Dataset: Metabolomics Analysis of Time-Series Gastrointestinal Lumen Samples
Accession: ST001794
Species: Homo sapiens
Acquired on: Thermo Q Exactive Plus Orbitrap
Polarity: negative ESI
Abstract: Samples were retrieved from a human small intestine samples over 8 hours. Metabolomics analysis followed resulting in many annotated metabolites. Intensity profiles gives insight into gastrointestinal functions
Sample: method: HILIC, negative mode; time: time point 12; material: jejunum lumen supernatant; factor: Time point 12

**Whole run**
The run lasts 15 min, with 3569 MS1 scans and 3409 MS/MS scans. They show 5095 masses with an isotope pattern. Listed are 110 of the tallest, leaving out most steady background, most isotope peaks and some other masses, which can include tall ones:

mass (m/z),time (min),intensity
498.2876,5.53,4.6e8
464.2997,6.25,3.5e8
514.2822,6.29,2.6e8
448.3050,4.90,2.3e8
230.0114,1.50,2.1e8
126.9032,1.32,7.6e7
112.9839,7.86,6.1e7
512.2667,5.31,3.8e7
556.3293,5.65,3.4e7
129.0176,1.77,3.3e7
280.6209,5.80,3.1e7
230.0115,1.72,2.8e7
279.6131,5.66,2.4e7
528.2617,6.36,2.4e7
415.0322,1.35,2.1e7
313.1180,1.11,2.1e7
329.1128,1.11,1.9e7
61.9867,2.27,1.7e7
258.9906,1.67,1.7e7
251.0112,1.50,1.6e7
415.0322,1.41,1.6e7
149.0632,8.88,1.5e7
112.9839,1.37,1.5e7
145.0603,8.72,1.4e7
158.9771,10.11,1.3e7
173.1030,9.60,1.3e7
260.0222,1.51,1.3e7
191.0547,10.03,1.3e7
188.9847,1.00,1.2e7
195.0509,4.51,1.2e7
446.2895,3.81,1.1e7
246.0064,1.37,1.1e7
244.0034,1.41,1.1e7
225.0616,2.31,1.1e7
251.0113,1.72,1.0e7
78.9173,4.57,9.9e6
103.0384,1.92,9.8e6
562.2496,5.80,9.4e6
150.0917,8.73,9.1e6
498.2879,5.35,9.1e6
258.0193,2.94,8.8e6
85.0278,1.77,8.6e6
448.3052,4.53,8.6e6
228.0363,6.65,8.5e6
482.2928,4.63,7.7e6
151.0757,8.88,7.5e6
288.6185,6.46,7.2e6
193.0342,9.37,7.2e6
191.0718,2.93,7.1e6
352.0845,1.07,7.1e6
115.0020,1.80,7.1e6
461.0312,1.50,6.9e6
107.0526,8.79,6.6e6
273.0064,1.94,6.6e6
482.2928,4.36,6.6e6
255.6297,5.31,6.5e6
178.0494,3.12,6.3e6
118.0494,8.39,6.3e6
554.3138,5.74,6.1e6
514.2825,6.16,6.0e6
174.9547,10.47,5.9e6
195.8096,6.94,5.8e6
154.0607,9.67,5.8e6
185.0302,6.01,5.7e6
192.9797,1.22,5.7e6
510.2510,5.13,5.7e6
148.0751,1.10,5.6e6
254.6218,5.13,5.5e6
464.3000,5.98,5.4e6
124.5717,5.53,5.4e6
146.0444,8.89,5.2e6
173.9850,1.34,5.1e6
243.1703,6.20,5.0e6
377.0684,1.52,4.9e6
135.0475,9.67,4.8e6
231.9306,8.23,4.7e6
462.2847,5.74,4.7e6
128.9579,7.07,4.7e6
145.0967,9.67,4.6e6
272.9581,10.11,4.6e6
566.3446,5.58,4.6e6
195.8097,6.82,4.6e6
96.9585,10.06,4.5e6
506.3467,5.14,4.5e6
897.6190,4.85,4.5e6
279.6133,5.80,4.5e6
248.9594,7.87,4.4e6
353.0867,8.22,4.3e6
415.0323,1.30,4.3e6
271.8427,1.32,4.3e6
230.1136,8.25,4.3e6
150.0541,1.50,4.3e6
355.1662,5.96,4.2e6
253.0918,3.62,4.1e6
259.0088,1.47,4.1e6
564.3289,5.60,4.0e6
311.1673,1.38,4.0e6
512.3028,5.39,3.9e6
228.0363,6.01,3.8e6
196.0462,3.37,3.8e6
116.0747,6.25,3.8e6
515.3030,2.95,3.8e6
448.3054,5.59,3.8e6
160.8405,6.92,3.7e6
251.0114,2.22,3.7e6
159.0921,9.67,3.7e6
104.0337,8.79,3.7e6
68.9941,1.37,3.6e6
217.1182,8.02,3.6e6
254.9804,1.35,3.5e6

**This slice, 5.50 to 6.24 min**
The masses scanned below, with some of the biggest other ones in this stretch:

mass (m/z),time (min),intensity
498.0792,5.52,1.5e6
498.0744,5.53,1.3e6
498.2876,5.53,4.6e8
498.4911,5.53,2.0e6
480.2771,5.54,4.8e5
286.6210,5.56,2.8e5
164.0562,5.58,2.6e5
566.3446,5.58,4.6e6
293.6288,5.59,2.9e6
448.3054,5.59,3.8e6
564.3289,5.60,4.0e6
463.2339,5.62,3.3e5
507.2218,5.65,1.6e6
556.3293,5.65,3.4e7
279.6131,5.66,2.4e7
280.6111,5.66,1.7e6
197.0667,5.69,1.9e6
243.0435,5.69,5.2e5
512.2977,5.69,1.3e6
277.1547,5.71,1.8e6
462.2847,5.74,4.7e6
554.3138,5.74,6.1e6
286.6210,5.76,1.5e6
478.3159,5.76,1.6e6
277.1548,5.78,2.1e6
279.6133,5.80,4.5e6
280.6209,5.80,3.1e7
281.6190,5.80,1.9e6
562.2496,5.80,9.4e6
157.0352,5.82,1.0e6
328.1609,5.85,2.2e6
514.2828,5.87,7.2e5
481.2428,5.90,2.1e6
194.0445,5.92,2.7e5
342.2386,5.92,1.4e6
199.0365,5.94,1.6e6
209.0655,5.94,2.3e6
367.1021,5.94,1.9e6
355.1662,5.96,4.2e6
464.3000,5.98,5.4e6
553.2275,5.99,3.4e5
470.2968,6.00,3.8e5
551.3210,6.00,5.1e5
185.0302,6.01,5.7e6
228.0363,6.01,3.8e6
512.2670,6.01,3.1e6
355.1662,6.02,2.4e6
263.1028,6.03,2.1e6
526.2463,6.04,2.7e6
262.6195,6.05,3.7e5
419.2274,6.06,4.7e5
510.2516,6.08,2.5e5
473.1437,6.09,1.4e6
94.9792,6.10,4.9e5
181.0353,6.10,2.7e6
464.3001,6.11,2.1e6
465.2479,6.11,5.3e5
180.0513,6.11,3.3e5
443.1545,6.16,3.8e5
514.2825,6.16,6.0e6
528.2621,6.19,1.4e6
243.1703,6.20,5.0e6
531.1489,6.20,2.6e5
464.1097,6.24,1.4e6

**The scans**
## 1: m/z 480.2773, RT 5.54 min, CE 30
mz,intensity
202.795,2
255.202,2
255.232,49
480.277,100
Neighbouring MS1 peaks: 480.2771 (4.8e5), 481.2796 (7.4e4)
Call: Best ion formula, uncertain: C26H42NO5S-. Another ion of the same compound would help confirm this.

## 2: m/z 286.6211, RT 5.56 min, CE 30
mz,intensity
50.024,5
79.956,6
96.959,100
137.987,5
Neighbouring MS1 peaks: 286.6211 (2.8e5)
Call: Reads as multiply charged ion. Another ion of the same compound would help confirm this.

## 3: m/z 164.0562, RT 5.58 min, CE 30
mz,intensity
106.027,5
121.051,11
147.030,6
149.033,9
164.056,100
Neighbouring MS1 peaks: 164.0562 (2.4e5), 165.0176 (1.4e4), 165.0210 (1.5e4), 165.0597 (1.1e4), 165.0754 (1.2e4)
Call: [M-H]- of C6H7N5O; best candidate, uncertain: 7-MeG, Cn1cnc2nc(N)nc(O)c21. Likely class: Imidazopyrimidines.
Assigned peaks: 106.027 C4H2N4-•; 121.051 C5H5N4- (HNCO lost); 149.033 C5H3N5O-•; 164.056 precursor
Chance of each structure for C6H7N5O [M-H]-: 7-MeG, Cn1cnc2nc(N)nc(O)c21: 0.51; 9-Methylguanine, Cn1cnc2c(O)nc(N)nc21: 0.06; 3-Methyl-guanine, Cn1c(N)nc(=O)c2[nH]cnc21: 0.04; other: 0.39

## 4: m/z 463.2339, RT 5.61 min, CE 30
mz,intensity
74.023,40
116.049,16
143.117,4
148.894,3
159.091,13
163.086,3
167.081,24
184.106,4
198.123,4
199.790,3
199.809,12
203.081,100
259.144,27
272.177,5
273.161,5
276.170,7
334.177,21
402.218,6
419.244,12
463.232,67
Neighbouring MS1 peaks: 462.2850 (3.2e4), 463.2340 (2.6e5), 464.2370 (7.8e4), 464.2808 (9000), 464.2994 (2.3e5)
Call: The ion is C26H31N4O4-.
Assigned peaks: 74.023 C2H4NO2-; 116.049 C8H6N-; 159.091 C10H11N2-; 167.081 C8H11N2O2-; 198.123 C9H16N3O2-; 203.081 C11H11N2O2-; 273.161 C21H21- (C5H10N4O4 lost); 276.170 C15H22N3O2- (C11H9NO2 lost); 334.177 C22H24NO2- (C4H7N3O2 lost); 463.232 precursor

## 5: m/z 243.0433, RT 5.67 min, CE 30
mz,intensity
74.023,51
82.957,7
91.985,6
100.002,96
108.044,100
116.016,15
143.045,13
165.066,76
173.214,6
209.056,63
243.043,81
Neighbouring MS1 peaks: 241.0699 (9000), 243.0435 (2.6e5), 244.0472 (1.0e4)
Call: C9H11N2O4S-; most likely C9H12N2O4S as [M-H]-. No structure assigned. Likely class: Carboxylic acids and derivatives.
Assigned peaks: 74.023 C2H4NO2- (C7H7NO2S lost); 100.002 C3H2NO3- (C6H9NOS lost); 108.044 C6H6NO- (C3H5NO3S lost); 116.016 C4H6NOS- (C5H5NO3 lost); 143.045 C5H7N2O3- (C4H4OS lost); 165.066 C8H9N2O2- (CH2O2S lost); 209.056 C9H9N2O4- (H2S lost); 243.043 precursor
Chance of each structure for C9H12N2O4S [M-H]-: O=C(O)CNC(=O)C1CSC2CCC(=O)N21 (in silico): 0.20; other: 0.80

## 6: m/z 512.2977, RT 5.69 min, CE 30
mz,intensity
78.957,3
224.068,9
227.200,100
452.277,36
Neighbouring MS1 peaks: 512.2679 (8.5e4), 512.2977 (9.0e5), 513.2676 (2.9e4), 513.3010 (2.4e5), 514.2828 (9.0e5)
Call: [M+HCOO]- of LPC 14:0, C22H46NO7P (rule-based lipid annotation).
Assigned peaks: 224.068 C14H10NO2-; 227.200 C14H27O2-

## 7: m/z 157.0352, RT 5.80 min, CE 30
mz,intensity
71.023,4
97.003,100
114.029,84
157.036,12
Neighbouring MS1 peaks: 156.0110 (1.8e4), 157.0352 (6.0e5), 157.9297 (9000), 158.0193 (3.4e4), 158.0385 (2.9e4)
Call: The ion is C4H5N4O3-. Likely class: Azoles.
Assigned peaks: 97.003 C3HN2O2- (CH4N2O lost); 114.029 C3H4N3O2- (HNCO lost); 157.036 precursor

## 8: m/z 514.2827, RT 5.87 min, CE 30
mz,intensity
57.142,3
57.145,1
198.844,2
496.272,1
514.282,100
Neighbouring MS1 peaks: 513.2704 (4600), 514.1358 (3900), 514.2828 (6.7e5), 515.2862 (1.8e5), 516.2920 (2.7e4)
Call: Best ion formula, uncertain: C26H44NO7S-. A better scan would help confirm this.

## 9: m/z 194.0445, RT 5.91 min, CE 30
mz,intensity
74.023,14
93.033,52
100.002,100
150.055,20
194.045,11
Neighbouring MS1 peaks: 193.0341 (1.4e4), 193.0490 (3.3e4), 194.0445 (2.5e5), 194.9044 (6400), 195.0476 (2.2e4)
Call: The ion is C9H8NO4-. Likely class: Carboxylic acids and derivatives.
Assigned peaks: 74.023 C2H4NO2- (C7H4O2 lost); 93.033 C6H5O- (C3H3NO3 lost); 100.002 C3H2NO3- (C6H6O lost); 150.055 C8H8NO2- (CO2 lost); 194.045 precursor

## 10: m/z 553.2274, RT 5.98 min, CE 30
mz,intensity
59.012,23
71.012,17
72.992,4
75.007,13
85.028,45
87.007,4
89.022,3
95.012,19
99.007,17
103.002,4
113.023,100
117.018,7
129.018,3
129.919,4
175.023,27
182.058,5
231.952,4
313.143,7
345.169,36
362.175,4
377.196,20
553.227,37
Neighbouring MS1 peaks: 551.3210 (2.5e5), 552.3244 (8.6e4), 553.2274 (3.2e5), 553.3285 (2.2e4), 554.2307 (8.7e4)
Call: The ion is C27H37O12-.
Assigned peaks: 71.012 C3H3O2-; 75.007 C2H3O3-; 85.028 C4H5O2-; 95.012 C5H3O2-; 99.007 C4H3O3-; 113.023 C5H5O3-; 117.018 C4H5O4-; 175.023 C6H7O6-; 345.169 C20H25O5-; 553.227 precursor

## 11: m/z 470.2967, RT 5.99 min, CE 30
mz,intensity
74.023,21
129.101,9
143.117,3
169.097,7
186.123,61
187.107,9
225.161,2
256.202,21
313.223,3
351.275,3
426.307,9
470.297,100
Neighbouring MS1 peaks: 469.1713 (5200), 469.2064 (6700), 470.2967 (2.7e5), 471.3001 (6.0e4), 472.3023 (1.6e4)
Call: Small ions: 169.097 C8H13N2O2-. Candidate ion formulas, none certain: C22H40N5O6- 0.11.

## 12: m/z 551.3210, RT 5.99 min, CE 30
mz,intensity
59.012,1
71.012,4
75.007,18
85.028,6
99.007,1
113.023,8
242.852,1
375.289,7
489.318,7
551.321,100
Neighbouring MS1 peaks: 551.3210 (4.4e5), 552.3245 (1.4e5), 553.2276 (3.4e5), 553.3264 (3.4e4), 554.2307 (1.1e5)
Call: Small ions: 113.023 C5H5O3-, 99.007 C4H3O3-.

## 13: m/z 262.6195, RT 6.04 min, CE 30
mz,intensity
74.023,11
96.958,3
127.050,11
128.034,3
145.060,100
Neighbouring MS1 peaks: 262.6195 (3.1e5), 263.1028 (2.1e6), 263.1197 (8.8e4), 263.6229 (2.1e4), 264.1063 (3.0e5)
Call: No annotation. The spectrum may be mixed.

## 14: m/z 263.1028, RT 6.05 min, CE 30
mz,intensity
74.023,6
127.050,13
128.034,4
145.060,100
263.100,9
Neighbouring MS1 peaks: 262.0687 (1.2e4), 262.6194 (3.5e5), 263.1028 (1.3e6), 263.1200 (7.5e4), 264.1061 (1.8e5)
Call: Putatively Phenylacetylglutamine (C13H16N2O4, [M-H]-): NC(=O)CCC(NC(=O)Cc1ccccc1)C(=O)O. Compound class: Organic acids and derivatives > Carboxylic acids and derivatives.
Assigned peaks: 127.050 C5H7N2O2- (C8H8O2 lost); 128.034 C5H6NO3- (piece *C(CCC(N)=O)C(=O)O); 145.060 C5H9N2O3- (piece *NC(CCC(N)=O)C(=O)O); 263.100 precursor

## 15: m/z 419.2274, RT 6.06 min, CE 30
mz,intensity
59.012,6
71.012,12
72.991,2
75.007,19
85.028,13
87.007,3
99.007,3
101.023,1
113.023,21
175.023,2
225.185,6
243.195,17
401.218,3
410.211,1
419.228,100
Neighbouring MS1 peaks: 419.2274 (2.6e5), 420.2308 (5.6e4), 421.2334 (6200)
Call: Neutral losses: C6H8O6 to 243.195. Small ions: 113.023 C5H5O3-, 101.023 C4H5O3-, 85.028 C4H5O2-.

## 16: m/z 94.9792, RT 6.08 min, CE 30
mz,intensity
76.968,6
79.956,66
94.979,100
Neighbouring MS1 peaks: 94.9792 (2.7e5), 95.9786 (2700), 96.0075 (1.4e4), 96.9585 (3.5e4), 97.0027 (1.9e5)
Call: Reads as inorganic or metal-containing ion.

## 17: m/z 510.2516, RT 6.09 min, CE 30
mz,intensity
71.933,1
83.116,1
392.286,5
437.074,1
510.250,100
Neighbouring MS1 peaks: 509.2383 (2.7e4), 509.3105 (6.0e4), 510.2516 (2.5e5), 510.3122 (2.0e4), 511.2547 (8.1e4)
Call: Best ion formula, uncertain: C26H40NO7S-. Another ion of the same compound would help confirm this.

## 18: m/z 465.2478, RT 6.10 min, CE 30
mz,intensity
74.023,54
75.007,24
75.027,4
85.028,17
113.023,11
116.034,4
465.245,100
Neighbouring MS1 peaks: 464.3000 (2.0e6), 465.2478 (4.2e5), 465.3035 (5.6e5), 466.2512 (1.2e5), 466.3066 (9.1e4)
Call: The ion is C25H37O8-. The spectrum may be mixed.

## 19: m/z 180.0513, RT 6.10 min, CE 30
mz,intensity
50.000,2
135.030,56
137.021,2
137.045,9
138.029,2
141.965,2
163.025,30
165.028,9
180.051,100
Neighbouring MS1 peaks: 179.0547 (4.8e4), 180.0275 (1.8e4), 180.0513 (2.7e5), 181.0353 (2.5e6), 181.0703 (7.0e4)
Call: C6H6N5O2-; most likely C6H7N5O2 as [M-H]-. No structure assigned. Likely class: Imidazopyrimidines.
Assigned peaks: 135.030 C5H3N4O- (CH3NO lost); 137.045 C5H5N4O- (HNCO lost); 180.051 precursor
Chance of each structure for C6H7N5O2 [M-H]-: 2-imino-7-methyl-3H-purine-6,8-diol, Cn1c(=O)[nH]c2[nH]c(N)nc(=O)c21: 0.22; 2-amino-9-methyl-1,7-dihydropurine-6,8-dione, Cn1c(=O)[nH]c2c(=O)[nH]c(N)nc21: 0.19; 2-amino-3-methyl-7,9-dihydropurine-6,8-dione, Cn1c(N)nc(=O)c2[nH]c(=O)[nH]c21: 0.08; Cn1c(=O)[nH]c2c(N)[nH]c(=O)nc21: 0.08; 2-amino-4a,5,7,8-tetrahydropteridine-4,6-dione, NC1=NC(=O)C2NC(=O)CNC2=N1: 0.04; other: 0.39

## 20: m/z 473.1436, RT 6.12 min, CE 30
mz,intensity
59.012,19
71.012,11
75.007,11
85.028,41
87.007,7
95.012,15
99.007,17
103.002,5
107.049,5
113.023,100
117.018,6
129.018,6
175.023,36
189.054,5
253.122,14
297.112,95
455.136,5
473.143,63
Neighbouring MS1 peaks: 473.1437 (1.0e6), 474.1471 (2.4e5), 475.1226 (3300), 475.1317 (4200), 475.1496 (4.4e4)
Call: The ion is C24H25O10-.
Assigned peaks: 59.012 C2H3O2-; 71.012 C3H3O2-; 75.007 C2H3O3-; 85.028 C4H5O2-; 87.007 C3H3O3-; 95.012 C5H3O2-; 99.007 C4H3O3-; 103.002 C3H3O4-; 107.049 C7H7O-; 113.023 C5H5O3-; 117.018 C4H5O4-; 129.018 C5H5O4-; 175.023 C6H7O6-; 189.054 C11H9O3-; 473.143 precursor

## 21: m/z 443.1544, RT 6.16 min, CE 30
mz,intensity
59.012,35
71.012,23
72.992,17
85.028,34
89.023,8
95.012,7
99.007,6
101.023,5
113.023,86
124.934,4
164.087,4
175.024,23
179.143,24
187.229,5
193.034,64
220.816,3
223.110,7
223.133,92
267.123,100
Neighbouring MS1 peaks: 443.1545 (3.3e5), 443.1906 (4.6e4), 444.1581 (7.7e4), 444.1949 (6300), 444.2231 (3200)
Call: C20H27O11-; most likely C20H28O11 as [M-H]-. No structure assigned.
Assigned peaks: 59.012 C2H3O2-; 71.012 C3H3O2-; 72.992 C2HO3-; 85.028 C4H5O2-; 89.023 C3H5O3-; 95.012 C5H3O2-; 99.007 C4H3O3-; 101.023 C4H5O3-; 113.023 C5H5O3-; 179.143 C12H19O-; 193.034 C6H9O7-; 223.110 C16H15O-
Chance of each structure for C20H28O11 [M-H]-: CC12CCC(C(=O)OC3OC(C(=O)O)C(O)C(O)C3O)C(CCC(=O)O)C1CCC2=O: 0.10; CCCCCc1oc(CCC(=O)OC2OC(C(=O)O)C(O)C(O)C2O)c(C(=O)O)c1C (in silico): 0.03; other: 0.87

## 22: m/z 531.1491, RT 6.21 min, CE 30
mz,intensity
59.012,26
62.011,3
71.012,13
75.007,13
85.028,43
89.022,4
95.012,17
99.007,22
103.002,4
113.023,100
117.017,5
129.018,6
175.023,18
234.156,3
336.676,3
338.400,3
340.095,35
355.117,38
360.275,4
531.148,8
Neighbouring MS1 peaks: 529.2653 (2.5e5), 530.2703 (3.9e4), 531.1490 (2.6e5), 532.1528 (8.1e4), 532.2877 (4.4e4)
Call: C26H27O12-; most likely C26H28O12 as [M-H]-. No structure assigned.
Assigned peaks: 75.007 C2H3O3-; 85.028 C4H5O2-; 95.012 C5H3O2-; 99.007 C4H3O3-; 113.023 C5H5O3-; 129.018 C5H5O4-; 175.023 C6H7O6-; 355.117 C20H19O6- (C6H8O6 lost); 531.148 precursor

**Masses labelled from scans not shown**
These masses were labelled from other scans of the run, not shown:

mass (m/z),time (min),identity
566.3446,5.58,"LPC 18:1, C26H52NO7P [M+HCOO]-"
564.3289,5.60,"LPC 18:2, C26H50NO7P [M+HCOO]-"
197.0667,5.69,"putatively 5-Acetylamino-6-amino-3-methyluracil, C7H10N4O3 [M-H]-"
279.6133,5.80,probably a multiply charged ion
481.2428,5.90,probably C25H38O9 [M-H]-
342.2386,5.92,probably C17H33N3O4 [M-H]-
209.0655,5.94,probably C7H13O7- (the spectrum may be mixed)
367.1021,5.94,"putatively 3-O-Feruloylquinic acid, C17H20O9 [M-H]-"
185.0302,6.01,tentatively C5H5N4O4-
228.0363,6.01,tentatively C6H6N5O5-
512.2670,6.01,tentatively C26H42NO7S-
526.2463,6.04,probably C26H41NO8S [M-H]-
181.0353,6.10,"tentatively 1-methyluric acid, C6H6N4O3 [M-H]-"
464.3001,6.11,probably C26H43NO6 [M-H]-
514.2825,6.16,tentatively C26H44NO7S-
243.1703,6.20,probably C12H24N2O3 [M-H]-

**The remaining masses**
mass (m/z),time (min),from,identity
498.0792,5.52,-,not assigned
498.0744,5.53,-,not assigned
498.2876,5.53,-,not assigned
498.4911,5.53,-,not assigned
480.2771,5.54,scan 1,tentatively C26H42NO5S-
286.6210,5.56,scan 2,probably a multiply charged ion
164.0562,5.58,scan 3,"tentatively 7-MeG, C6H7N5O [M-H]-"
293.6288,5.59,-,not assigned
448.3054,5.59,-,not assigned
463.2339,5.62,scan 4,C26H31N4O4-
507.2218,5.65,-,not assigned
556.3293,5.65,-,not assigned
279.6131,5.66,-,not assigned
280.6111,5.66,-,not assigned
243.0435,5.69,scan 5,probably C9H12N2O4S [M-H]-
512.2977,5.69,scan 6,"LPC 14:0, C22H46NO7P [M+HCOO]-"
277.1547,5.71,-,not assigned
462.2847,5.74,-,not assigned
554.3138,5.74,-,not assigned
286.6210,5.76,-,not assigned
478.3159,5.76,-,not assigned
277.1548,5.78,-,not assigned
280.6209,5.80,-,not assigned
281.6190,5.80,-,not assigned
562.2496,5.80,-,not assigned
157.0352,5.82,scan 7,C4H5N4O3-
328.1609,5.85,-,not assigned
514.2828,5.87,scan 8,tentatively C26H44NO7S-
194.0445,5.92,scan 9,C9H8NO4-
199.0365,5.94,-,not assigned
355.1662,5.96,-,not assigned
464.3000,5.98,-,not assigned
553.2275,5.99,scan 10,C27H37O12-
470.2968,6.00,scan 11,not assigned
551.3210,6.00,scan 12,not assigned
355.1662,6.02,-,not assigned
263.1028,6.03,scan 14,"putatively Phenylacetylglutamine, C13H16N2O4 [M-H]-"
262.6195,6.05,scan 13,not assigned
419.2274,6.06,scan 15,not assigned
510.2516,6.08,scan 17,tentatively C26H40NO7S-
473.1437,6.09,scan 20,C24H25O10-
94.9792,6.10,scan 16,probably an inorganic or metal-containing ion
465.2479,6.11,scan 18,probably C25H37O8- (the spectrum may be mixed)
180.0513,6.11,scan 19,probably C6H7N5O2 [M-H]-
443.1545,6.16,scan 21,probably C20H28O11 [M-H]-
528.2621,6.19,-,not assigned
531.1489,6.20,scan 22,probably C26H28O12 [M-H]-
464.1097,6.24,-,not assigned